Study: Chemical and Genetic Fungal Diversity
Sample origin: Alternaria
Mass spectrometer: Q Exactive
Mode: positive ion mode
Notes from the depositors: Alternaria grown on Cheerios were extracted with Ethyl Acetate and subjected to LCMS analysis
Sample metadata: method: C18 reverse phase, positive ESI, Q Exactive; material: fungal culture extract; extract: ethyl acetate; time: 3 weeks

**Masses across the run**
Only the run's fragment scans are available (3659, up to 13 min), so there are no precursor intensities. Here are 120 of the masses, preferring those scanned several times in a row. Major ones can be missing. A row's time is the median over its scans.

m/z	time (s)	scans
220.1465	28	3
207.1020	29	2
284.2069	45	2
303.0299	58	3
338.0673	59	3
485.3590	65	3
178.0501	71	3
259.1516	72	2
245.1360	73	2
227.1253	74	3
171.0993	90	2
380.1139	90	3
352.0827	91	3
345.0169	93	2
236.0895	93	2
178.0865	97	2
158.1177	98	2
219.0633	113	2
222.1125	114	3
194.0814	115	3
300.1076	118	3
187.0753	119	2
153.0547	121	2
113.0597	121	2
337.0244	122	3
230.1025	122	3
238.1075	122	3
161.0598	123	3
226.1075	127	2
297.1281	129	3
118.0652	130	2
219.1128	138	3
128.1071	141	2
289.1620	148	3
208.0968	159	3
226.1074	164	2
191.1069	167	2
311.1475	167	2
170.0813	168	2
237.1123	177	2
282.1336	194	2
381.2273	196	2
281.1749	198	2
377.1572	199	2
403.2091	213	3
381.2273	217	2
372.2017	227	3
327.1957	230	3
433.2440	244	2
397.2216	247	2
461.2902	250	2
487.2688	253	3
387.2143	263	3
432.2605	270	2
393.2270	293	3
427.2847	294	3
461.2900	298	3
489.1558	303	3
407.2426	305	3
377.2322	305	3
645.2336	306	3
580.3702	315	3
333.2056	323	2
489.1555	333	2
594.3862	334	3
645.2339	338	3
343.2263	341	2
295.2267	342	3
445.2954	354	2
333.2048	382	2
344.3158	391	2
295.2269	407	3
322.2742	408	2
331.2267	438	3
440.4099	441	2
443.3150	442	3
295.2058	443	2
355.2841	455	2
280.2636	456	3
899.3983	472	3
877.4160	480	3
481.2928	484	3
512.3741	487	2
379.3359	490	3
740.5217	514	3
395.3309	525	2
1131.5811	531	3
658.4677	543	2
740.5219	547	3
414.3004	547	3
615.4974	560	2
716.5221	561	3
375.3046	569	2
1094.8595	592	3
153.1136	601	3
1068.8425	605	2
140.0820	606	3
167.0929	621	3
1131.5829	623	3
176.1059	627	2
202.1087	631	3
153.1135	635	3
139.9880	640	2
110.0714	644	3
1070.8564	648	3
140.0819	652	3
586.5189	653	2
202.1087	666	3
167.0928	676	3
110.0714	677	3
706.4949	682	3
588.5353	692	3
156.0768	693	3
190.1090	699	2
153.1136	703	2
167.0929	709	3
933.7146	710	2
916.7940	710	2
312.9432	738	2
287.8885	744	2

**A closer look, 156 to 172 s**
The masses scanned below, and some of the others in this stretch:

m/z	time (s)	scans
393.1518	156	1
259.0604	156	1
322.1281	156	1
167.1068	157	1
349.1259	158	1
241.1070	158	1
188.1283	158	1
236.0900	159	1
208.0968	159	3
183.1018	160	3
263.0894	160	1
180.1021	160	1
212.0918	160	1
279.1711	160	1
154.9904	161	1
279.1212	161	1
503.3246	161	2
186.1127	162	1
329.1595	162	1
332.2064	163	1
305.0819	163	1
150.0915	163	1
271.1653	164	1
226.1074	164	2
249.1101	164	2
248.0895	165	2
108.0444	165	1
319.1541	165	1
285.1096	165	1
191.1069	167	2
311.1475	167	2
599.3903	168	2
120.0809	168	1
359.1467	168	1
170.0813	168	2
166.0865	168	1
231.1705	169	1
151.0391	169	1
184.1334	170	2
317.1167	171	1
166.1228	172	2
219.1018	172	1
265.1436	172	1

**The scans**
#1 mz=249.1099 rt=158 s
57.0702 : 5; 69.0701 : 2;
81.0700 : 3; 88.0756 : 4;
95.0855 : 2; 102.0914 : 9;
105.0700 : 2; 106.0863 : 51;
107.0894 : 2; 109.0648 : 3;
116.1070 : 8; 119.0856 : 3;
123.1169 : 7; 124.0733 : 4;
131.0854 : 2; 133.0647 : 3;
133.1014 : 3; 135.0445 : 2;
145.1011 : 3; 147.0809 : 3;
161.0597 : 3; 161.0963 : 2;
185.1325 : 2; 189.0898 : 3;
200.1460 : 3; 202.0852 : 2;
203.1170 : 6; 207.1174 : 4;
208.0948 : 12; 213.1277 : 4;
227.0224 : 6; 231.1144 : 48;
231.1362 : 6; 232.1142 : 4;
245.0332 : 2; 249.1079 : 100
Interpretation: Small ions: 133.1014 C10H13+, 123.1169 C9H15+, 119.0856 C9H11+, 116.1070 C6H14NO+, 109.0648 C7H9O+, 106.0863 C4H12NO2+, 102.0914 C5H12NO+, 88.0756 C4H10NO+, 81.0700 C6H9+, 57.0702 C4H9+. No confident formula. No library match.

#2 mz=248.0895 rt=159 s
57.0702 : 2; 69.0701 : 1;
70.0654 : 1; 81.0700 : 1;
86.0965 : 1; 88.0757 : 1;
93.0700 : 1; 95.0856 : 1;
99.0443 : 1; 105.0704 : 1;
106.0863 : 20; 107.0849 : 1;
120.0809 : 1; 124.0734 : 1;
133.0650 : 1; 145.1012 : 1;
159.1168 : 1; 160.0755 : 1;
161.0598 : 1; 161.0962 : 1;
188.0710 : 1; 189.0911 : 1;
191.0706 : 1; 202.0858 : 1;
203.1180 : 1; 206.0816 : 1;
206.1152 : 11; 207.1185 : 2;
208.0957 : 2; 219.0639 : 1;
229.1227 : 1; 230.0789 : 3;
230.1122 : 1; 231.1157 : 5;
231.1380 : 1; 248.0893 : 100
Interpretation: Ion C11H15NNaO4+, likely [M+Na]+ of C11H15NO4; structure open.
Annotated peaks: 57.0702 C4H9+ | 86.0965 C5H12N+ | 88.0757 C4H10NO+ | 106.0863 C4H12NO2+ | 160.0755 C10H10NO+ | 161.0598 C10H9O2+ | 206.0816 C11H12NO3+ | 230.0789 C11H13NNaO3+ | 248.0893 C11H15NNaO4+ (precursor)

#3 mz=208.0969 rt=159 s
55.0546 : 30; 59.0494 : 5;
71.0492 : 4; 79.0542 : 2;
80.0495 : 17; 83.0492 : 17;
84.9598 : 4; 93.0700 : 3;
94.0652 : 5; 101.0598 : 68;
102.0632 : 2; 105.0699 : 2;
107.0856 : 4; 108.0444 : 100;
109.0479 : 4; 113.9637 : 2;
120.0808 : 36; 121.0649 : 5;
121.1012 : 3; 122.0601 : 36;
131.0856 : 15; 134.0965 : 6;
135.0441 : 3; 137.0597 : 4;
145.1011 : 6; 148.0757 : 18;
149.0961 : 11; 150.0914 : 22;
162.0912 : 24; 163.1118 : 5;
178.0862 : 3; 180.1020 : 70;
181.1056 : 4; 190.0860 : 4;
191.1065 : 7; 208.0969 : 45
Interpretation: Composition C11H14NO3+; not identified further.
Annotated peaks: 55.0546 C4H7+ | 59.0494 C3H7O+ | 80.0495 C5H6N+ | 83.0492 C5H7O+ | 94.0652 C6H8N+ | 101.0598 C5H9O2+ | 107.0856 C8H11+ | 108.0444 C6H6NO+ | 120.0808 C8H10N+ | 121.0649 C8H9O+ | 122.0601 C7H8NO+ | 131.0856 C10H11+ | 134.0965 C9H12N+ | 148.0757 C9H10NO+ | 149.0961 C10H13O+ | 150.0914 C9H12NO+ | 162.0912 C10H12NO+ | 180.1020 C10H14NO2+ | 208.0969 C11H14NO3+ (precursor)

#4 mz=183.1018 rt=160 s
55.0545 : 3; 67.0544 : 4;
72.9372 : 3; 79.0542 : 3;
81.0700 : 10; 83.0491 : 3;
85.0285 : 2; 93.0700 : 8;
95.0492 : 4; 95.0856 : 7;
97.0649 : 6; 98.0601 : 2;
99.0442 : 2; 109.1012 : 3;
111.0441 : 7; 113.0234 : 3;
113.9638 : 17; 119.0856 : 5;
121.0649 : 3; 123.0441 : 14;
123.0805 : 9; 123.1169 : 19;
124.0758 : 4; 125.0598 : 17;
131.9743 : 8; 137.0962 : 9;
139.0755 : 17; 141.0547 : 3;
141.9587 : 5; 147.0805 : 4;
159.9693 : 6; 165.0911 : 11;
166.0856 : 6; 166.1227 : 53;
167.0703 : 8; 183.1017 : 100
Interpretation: Ion C10H15O3+, likely [M+H]+ of C10H14O3; structure open.
Candidates for C10H14O3 [M+H]+, with the chance of each: 10% Ramulosin, CC1CC2CCCC(O)=C2C(=O)O1 | 90% other
Annotated peaks: 55.0545 C4H7+ | 67.0544 C5H7+ | 79.0542 C6H7+ | 81.0700 C6H9+ | 83.0491 C5H7O+ | 85.0285 C4H5O2+ | 93.0700 C7H9+ | 95.0492 C6H7O+ | 95.0856 C7H11+ | 97.0649 C6H9O+ | 109.1012 C8H13+ | 111.0441 C6H7O2+ | 113.0234 C5H5O3+ | 119.0856 C9H11+ | 121.0649 C8H9O+ | 123.0441 C7H7O2+ | 123.0805 C8H11O+ | 125.0598 C7H9O2+ | 137.0962 C9H13O+ | 139.0755 C8H11O2+ | 141.0547 C7H9O3+ | 147.0805 C10H11O+ | 165.0911 C10H13O2+ | 167.0703 C9H11O3+ | 183.1017 C10H15O3+ (precursor)

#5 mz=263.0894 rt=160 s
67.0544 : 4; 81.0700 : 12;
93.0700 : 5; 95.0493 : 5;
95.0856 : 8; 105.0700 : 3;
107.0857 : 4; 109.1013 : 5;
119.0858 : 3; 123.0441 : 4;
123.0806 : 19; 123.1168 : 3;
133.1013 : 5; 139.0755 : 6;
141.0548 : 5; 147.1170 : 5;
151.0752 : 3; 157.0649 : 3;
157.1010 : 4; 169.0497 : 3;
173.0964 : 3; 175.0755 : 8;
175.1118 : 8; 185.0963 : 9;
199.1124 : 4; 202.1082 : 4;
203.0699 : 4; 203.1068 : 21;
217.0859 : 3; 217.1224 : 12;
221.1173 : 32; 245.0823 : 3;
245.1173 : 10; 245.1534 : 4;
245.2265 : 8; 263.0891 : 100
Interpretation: Ion C12H16NaO5+, likely [M+Na]+ of C12H16O5; structure open. A better scan would help confirm this.
Annotated peaks: 67.0544 C5H7+ | 81.0700 C6H9+ | 93.0700 C7H9+ | 95.0493 C6H7O+ | 95.0856 C7H11+ | 105.0700 C8H9+ | 107.0857 C8H11+ | 109.1013 C8H13+ | 119.0858 C9H11+ | 123.0441 C7H7O2+ | 123.0806 C8H11O+ | 123.1168 C9H15+ | 133.1013 C10H13+ | 139.0755 C8H11O2+ | 141.0548 C7H9O3+ | 151.0752 C9H11O2+ | 157.0649 C11H9O+ | 169.0497 C8H9O4+ | 175.0755 C11H11O2+ | 203.0699 C12H11O3+ | 263.0891 C12H16NaO5+ (precursor)

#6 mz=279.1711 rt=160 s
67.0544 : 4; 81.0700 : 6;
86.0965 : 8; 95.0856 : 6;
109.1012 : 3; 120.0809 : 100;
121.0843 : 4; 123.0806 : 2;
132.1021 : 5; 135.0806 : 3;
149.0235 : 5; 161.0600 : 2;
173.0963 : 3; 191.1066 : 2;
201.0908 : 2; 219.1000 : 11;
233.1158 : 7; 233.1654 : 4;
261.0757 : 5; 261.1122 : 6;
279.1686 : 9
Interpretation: [M+H]+ of C15H22N2O3; a weak lead is H-Phe-Leu-OH, CC(C)CC(NC(=O)C(N)Cc1ccccc1)C(=O)O or something close to it. Class: Carboxylic acids and derivatives.
Annotated peaks: 81.0700 C6H9+ | 86.0965 C5H12N+ | 95.0856 C7H11+ | 120.0809 C8H10N+ | 132.1021 C6H14NO2+ | 149.0235 C8H5O3+ | 233.1654 C14H21N2O+ | 279.1686 C15H23N2O3+ (precursor)

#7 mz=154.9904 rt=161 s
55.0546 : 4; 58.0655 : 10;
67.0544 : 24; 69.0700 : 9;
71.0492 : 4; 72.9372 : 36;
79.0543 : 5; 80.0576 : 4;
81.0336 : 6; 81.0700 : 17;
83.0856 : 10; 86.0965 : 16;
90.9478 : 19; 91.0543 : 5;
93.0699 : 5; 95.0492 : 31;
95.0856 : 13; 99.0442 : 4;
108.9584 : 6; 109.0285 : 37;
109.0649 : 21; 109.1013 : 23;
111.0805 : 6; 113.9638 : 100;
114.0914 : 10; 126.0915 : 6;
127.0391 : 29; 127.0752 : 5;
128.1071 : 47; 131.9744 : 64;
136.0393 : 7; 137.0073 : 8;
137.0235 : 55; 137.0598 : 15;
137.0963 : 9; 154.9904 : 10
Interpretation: Reads as iron adduct ion (FeC4H7N2O+).

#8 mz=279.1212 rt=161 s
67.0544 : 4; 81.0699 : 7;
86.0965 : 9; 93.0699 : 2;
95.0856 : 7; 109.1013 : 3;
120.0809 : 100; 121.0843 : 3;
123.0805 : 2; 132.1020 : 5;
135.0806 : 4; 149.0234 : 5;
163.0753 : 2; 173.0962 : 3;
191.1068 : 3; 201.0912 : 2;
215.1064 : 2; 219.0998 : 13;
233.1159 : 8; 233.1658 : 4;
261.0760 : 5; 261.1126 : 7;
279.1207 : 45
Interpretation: Neutral losses: C2H4O2 to 219.0998. Small ions: 120.0809 C8H10N+, 95.0856 C7H11+, 86.0965 C5H12N+, 81.0699 C6H9+. Commonly read as 120.0809 (phenylalanine immonium), though other structures fit. No confident formula. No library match.

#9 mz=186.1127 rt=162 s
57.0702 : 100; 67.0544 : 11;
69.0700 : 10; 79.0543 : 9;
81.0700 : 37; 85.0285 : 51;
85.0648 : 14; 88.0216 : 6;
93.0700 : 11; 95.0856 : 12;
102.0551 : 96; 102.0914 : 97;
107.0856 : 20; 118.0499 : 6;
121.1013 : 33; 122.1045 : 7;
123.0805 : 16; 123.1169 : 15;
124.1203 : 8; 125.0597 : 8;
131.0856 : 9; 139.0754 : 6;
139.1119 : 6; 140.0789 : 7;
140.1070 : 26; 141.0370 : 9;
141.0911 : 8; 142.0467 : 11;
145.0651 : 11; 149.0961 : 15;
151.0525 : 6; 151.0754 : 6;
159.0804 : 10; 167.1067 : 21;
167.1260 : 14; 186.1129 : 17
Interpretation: Composition C9H16NO3+; not identified further.
Annotated peaks: 57.0702 C4H9+ | 67.0544 C5H7+ | 69.0700 C5H9+ | 79.0543 C6H7+ | 81.0700 C6H9+ | 85.0285 C4H5O2+ | 85.0648 C5H9O+ | 93.0700 C7H9+ | 95.0856 C7H11+ | 102.0551 C4H8NO2+ | 102.0914 C5H12NO+ | 107.0856 C8H11+ | 118.0499 C4H8NO3+ | 123.0805 C8H11O+ | 125.0597 C7H9O2+ | 139.0754 C8H11O2+ | 140.1070 C8H14NO+ | 141.0911 C8H13O2+ | 151.0754 C9H11O2+ | 186.1129 C9H16NO3+ (precursor)

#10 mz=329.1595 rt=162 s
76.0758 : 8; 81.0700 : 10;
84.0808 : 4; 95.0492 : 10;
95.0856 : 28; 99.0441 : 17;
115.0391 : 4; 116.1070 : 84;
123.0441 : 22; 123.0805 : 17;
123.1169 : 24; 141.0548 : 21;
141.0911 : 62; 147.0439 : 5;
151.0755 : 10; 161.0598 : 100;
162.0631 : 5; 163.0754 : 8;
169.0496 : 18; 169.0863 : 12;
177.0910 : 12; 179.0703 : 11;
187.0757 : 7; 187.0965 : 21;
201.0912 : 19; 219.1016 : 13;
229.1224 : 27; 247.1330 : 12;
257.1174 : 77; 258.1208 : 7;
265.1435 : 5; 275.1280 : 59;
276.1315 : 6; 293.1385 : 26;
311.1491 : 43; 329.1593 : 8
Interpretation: Ion C16H25O7+, likely [M+H]+ of C16H24O7; structure open.
Annotated peaks: 81.0700 C6H9+ | 95.0492 C6H7O+ | 95.0856 C7H11+ | 99.0441 C5H7O2+ | 123.0441 C7H7O2+ | 123.0805 C8H11O+ | 123.1169 C9H15+ | 141.0548 C7H9O3+ | 141.0911 C8H13O2+ | 147.0439 C9H7O2+ | 151.0755 C9H11O2+ | 161.0598 C10H9O2+ | 163.0754 C10H11O2+ | 169.0496 C8H9O4+ | 169.0863 C9H13O3+ | 177.0910 C11H13O2+ | 179.0703 C10H11O3+ | 187.0965 C9H15O4+ | 201.0912 C13H13O2+ | 219.1016 C13H15O3+ | 229.1224 C15H17O2+ | 247.1330 C15H19O3+ | 257.1174 C16H17O3+ | 265.1435 C15H21O4+ | 275.1280 C16H19O4+ | 293.1385 C16H21O5+ | 311.1491 C16H23O6+ | 329.1593 C16H25O7+ (precursor)

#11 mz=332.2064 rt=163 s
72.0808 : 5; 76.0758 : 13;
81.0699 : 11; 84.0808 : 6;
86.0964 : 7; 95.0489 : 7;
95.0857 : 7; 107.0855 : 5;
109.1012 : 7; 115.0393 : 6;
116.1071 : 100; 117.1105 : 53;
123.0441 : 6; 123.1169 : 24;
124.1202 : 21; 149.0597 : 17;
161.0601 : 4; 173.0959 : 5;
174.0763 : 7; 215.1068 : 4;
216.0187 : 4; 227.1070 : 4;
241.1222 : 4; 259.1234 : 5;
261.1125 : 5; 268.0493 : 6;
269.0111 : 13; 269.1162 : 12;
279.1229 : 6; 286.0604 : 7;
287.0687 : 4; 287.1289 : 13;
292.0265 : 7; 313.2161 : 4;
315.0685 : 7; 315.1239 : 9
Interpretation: Tentative composition C16H30NO6+. A better scan would help confirm this.
Annotated peaks: 81.0699 C6H9+ | 95.0489 C6H7O+ | 95.0857 C7H11+ | 107.0855 C8H11+ | 109.1012 C8H13+ | 115.0393 C5H7O3+ | 123.0441 C7H7O2+ | 123.1169 C9H15+ | 149.0597 C9H9O2+ | 161.0601 C10H9O2+ | 173.0959 C12H13O+ | 174.0763 C7H12NO4+ | 215.1068 C14H15O2+

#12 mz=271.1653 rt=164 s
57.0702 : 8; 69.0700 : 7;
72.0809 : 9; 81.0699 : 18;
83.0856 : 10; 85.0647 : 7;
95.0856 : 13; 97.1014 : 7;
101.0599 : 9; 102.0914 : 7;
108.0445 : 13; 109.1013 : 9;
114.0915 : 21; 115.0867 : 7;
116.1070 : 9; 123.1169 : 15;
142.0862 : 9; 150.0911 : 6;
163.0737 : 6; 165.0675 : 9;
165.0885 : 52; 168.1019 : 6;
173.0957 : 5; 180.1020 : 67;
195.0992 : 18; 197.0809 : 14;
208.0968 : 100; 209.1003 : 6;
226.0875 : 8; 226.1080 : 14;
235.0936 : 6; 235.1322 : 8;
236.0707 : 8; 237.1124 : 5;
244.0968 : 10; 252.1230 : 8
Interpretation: Ion C13H23N2O4+, likely [M+NH4]+ of C13H19NO4; structure open.
Annotated peaks: 57.0702 C4H9+ | 69.0700 C5H9+ | 72.0809 C4H10N+ | 81.0699 C6H9+ | 83.0856 C6H11+ | 85.0647 C5H9O+ | 95.0856 C7H11+ | 97.1014 C7H13+ | 101.0599 C5H9O2+ | 102.0914 C5H12NO+ | 108.0445 C6H6NO+ | 109.1013 C8H13+ | 114.0915 C6H12NO+ | 115.0867 C5H11N2O+ | 116.1070 C6H14NO+ | 123.1169 C9H15+ | 142.0862 C7H12NO2+ | 150.0911 C9H12NO+ | 168.1019 C9H14NO2+ | 173.0957 C12H13O+ | 180.1020 C10H14NO2+ | 197.0809 C10H13O4+ | 208.0968 C11H14NO3+ | 226.1080 C11H16NO4+

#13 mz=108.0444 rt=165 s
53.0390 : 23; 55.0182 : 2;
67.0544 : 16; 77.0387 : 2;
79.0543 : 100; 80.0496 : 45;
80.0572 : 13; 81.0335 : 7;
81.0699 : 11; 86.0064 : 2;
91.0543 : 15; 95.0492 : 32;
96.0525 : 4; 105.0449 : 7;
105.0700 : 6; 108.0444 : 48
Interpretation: Composition C6H6NO+; not identified further.

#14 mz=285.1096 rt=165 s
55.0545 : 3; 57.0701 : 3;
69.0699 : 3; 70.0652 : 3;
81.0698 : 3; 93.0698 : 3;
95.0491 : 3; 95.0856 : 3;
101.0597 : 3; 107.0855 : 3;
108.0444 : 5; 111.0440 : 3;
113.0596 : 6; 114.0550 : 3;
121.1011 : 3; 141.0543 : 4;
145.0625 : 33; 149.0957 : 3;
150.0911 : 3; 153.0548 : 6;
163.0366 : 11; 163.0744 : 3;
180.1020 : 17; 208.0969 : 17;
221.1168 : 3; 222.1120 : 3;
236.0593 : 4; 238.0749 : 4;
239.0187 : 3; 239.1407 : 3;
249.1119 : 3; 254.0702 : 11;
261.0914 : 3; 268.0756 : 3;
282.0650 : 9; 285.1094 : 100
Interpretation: Ion C15H18NaO4+, likely [M+Na]+ of C15H18O4; structure open.

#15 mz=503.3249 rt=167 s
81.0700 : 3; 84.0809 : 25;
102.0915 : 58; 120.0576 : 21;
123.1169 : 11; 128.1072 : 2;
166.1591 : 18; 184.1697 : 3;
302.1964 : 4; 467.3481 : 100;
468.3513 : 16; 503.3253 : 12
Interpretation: Neutral losses: HCl to 467.3481. Small ions: 166.1591 C11H20N+, 123.1169 C9H15+, 102.0915 C5H12NO+, 84.0809 C5H10N+. Commonly read as 84.0809 (lysine or pipecolate immonium), though other structures fit. No confident formula. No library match.

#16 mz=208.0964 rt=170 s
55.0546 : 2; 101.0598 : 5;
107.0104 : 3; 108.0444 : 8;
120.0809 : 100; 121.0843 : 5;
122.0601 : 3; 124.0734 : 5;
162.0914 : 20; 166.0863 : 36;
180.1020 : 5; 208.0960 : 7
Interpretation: Level 2: N-acetylphenylalanine | C11H13NO3 | [M+H]+ | CC(=O)NC(Cc1ccccc1)C(=O)O. Belongs to Organic acids and derivatives / Carboxylic acids and derivatives.
Annotated peaks: 120.0809 C8H10N+ phenylalanine immonium | 162.0914 C10H12NO+ | 166.0863 C9H12NO2+ | 208.0960 C11H14NO3+ (precursor)

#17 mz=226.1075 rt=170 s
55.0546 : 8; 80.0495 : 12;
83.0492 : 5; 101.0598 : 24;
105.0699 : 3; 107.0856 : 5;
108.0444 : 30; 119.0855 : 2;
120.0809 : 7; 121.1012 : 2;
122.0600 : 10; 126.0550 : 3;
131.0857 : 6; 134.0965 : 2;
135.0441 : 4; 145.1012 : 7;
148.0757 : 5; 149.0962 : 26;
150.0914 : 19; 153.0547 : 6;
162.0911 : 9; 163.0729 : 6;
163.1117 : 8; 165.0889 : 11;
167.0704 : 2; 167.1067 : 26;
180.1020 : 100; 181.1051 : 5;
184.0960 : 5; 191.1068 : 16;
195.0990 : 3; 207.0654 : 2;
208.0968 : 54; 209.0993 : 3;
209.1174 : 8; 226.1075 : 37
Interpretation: Appears at about the same time as scan 2, and the two masses fit one molecule, C11H15NO4, as [M+Na]+ there and [M+H]+ here. That would make the ion C11H16NO4+.
Candidates for C11H15NO4 [M+H]+, with the chance of each: 11% 5-[2-formyl-5-(hydroxymethyl)pyrrol-1-yl]pentanoic acid, O=Cc1ccc(CO)n1CCCCC(=O)O (in silico) | 89% other
Annotated peaks: 55.0546 C4H7+ | 80.0495 C5H6N+ | 83.0492 C5H7O+ | 101.0598 C5H9O2+ | 107.0856 C8H11+ | 108.0444 C6H6NO+ | 120.0809 C8H10N+ | 122.0600 C7H8NO+ | 131.0857 C10H11+ | 135.0441 C8H7O2+ | 148.0757 C9H10NO+ | 149.0962 C10H13O+ | 150.0914 C9H12NO+ | 153.0547 C8H9O3+ | 162.0911 C10H12NO+ | 167.1067 C10H15O2+ | 180.1020 C10H14NO2+ | 184.0960 C9H14NO3+ | 208.0968 C11H14NO3+ | 226.1075 C11H16NO4+ (precursor)

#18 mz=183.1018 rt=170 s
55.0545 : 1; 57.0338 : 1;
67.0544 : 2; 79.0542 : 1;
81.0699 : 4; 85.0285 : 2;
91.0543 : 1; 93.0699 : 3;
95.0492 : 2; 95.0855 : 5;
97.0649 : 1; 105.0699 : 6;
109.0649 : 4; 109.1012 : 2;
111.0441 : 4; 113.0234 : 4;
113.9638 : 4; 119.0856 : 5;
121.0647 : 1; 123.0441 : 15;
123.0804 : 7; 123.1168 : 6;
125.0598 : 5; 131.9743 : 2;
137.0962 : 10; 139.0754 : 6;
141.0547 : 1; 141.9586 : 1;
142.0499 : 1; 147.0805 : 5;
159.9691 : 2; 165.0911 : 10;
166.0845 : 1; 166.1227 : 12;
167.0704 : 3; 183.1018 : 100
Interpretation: Ion C10H15O3+, likely [M+H]+ of C10H14O3; structure open.
Annotated peaks: 55.0545 C4H7+ | 57.0338 C3H5O+ | 67.0544 C5H7+ | 79.0542 C6H7+ | 81.0699 C6H9+ | 85.0285 C4H5O2+ | 91.0543 C7H7+ | 93.0699 C7H9+ | 95.0492 C6H7O+ | 95.0855 C7H11+ | 97.0649 C6H9O+ | 105.0699 C8H9+ | 109.0649 C7H9O+ | 109.1012 C8H13+ | 111.0441 C6H7O2+ | 113.0234 C5H5O3+ | 119.0856 C9H11+ | 121.0647 C8H9O+ | 123.0441 C7H7O2+ | 123.0804 C8H11O+ | 125.0598 C7H9O2+ | 137.0962 C9H13O+ | 139.0754 C8H11O2+ | 141.0547 C7H9O3+ | 147.0805 C10H11O+ | 165.0911 C10H13O2+ | 167.0704 C9H11O3+ | 183.1018 C10H15O3+ (precursor)

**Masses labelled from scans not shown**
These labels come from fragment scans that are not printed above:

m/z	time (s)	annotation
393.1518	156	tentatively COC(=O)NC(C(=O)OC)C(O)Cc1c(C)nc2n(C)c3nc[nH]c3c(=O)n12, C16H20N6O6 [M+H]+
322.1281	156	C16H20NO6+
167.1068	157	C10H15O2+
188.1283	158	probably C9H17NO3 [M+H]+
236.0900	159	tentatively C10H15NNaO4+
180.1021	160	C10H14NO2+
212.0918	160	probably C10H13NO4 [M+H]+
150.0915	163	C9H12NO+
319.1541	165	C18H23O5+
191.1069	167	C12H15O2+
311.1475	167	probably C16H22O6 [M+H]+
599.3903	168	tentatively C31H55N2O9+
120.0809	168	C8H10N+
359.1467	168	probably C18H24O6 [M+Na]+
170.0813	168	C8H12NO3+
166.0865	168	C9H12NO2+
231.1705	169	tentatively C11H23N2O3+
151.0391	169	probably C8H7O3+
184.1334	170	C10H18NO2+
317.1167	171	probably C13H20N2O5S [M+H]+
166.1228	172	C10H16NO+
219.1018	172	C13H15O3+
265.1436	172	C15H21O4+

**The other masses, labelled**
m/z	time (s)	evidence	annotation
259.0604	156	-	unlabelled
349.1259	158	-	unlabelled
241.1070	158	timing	probably [M+H]+ of the molecule that gives 263.0894 (C12H16O5)
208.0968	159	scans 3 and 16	putatively N-acetylphenylalanine, C11H13NO3 [M+H]+
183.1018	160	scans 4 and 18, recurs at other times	probably C10H14O3 [M+H]+ (perhaps background, or a peak's tail)
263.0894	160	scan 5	probably C12H16O5 [M+Na]+
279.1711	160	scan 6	tentatively H-Phe-Leu-OH or an isomer, C15H22N2O3 [M+H]+
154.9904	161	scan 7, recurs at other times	probably an iron adduct ion (perhaps background, or a peak's tail)
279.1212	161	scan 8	unlabelled
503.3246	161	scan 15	unlabelled
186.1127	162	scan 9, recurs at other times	C9H16NO3+ (perhaps background, or a peak's tail)
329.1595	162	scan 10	probably C16H24O7 [M+H]+
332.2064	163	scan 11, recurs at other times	tentatively C16H30NO6+ (perhaps background, or a peak's tail)
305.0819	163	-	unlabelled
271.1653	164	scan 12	probably C13H19NO4 [M+NH4]+
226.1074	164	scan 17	probably C11H15NO4 [M+H]+
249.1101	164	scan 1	unlabelled
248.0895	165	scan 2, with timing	probably [M+Na]+ of the molecule that gives 226.1074 (C11H15NO4)
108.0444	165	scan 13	probably C6H6NO+
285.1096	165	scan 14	probably C15H18O4 [M+Na]+

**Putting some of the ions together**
- At 160 s, 2 masses probably come from one molecule, C12H16O5: 263.0894 [M+Na]+ and 241.1070 [M+H]+.
- At 164 s, 2 masses probably come from one molecule, C11H15NO4: 226.1074 [M+H]+ and 248.0895 [M+Na]+.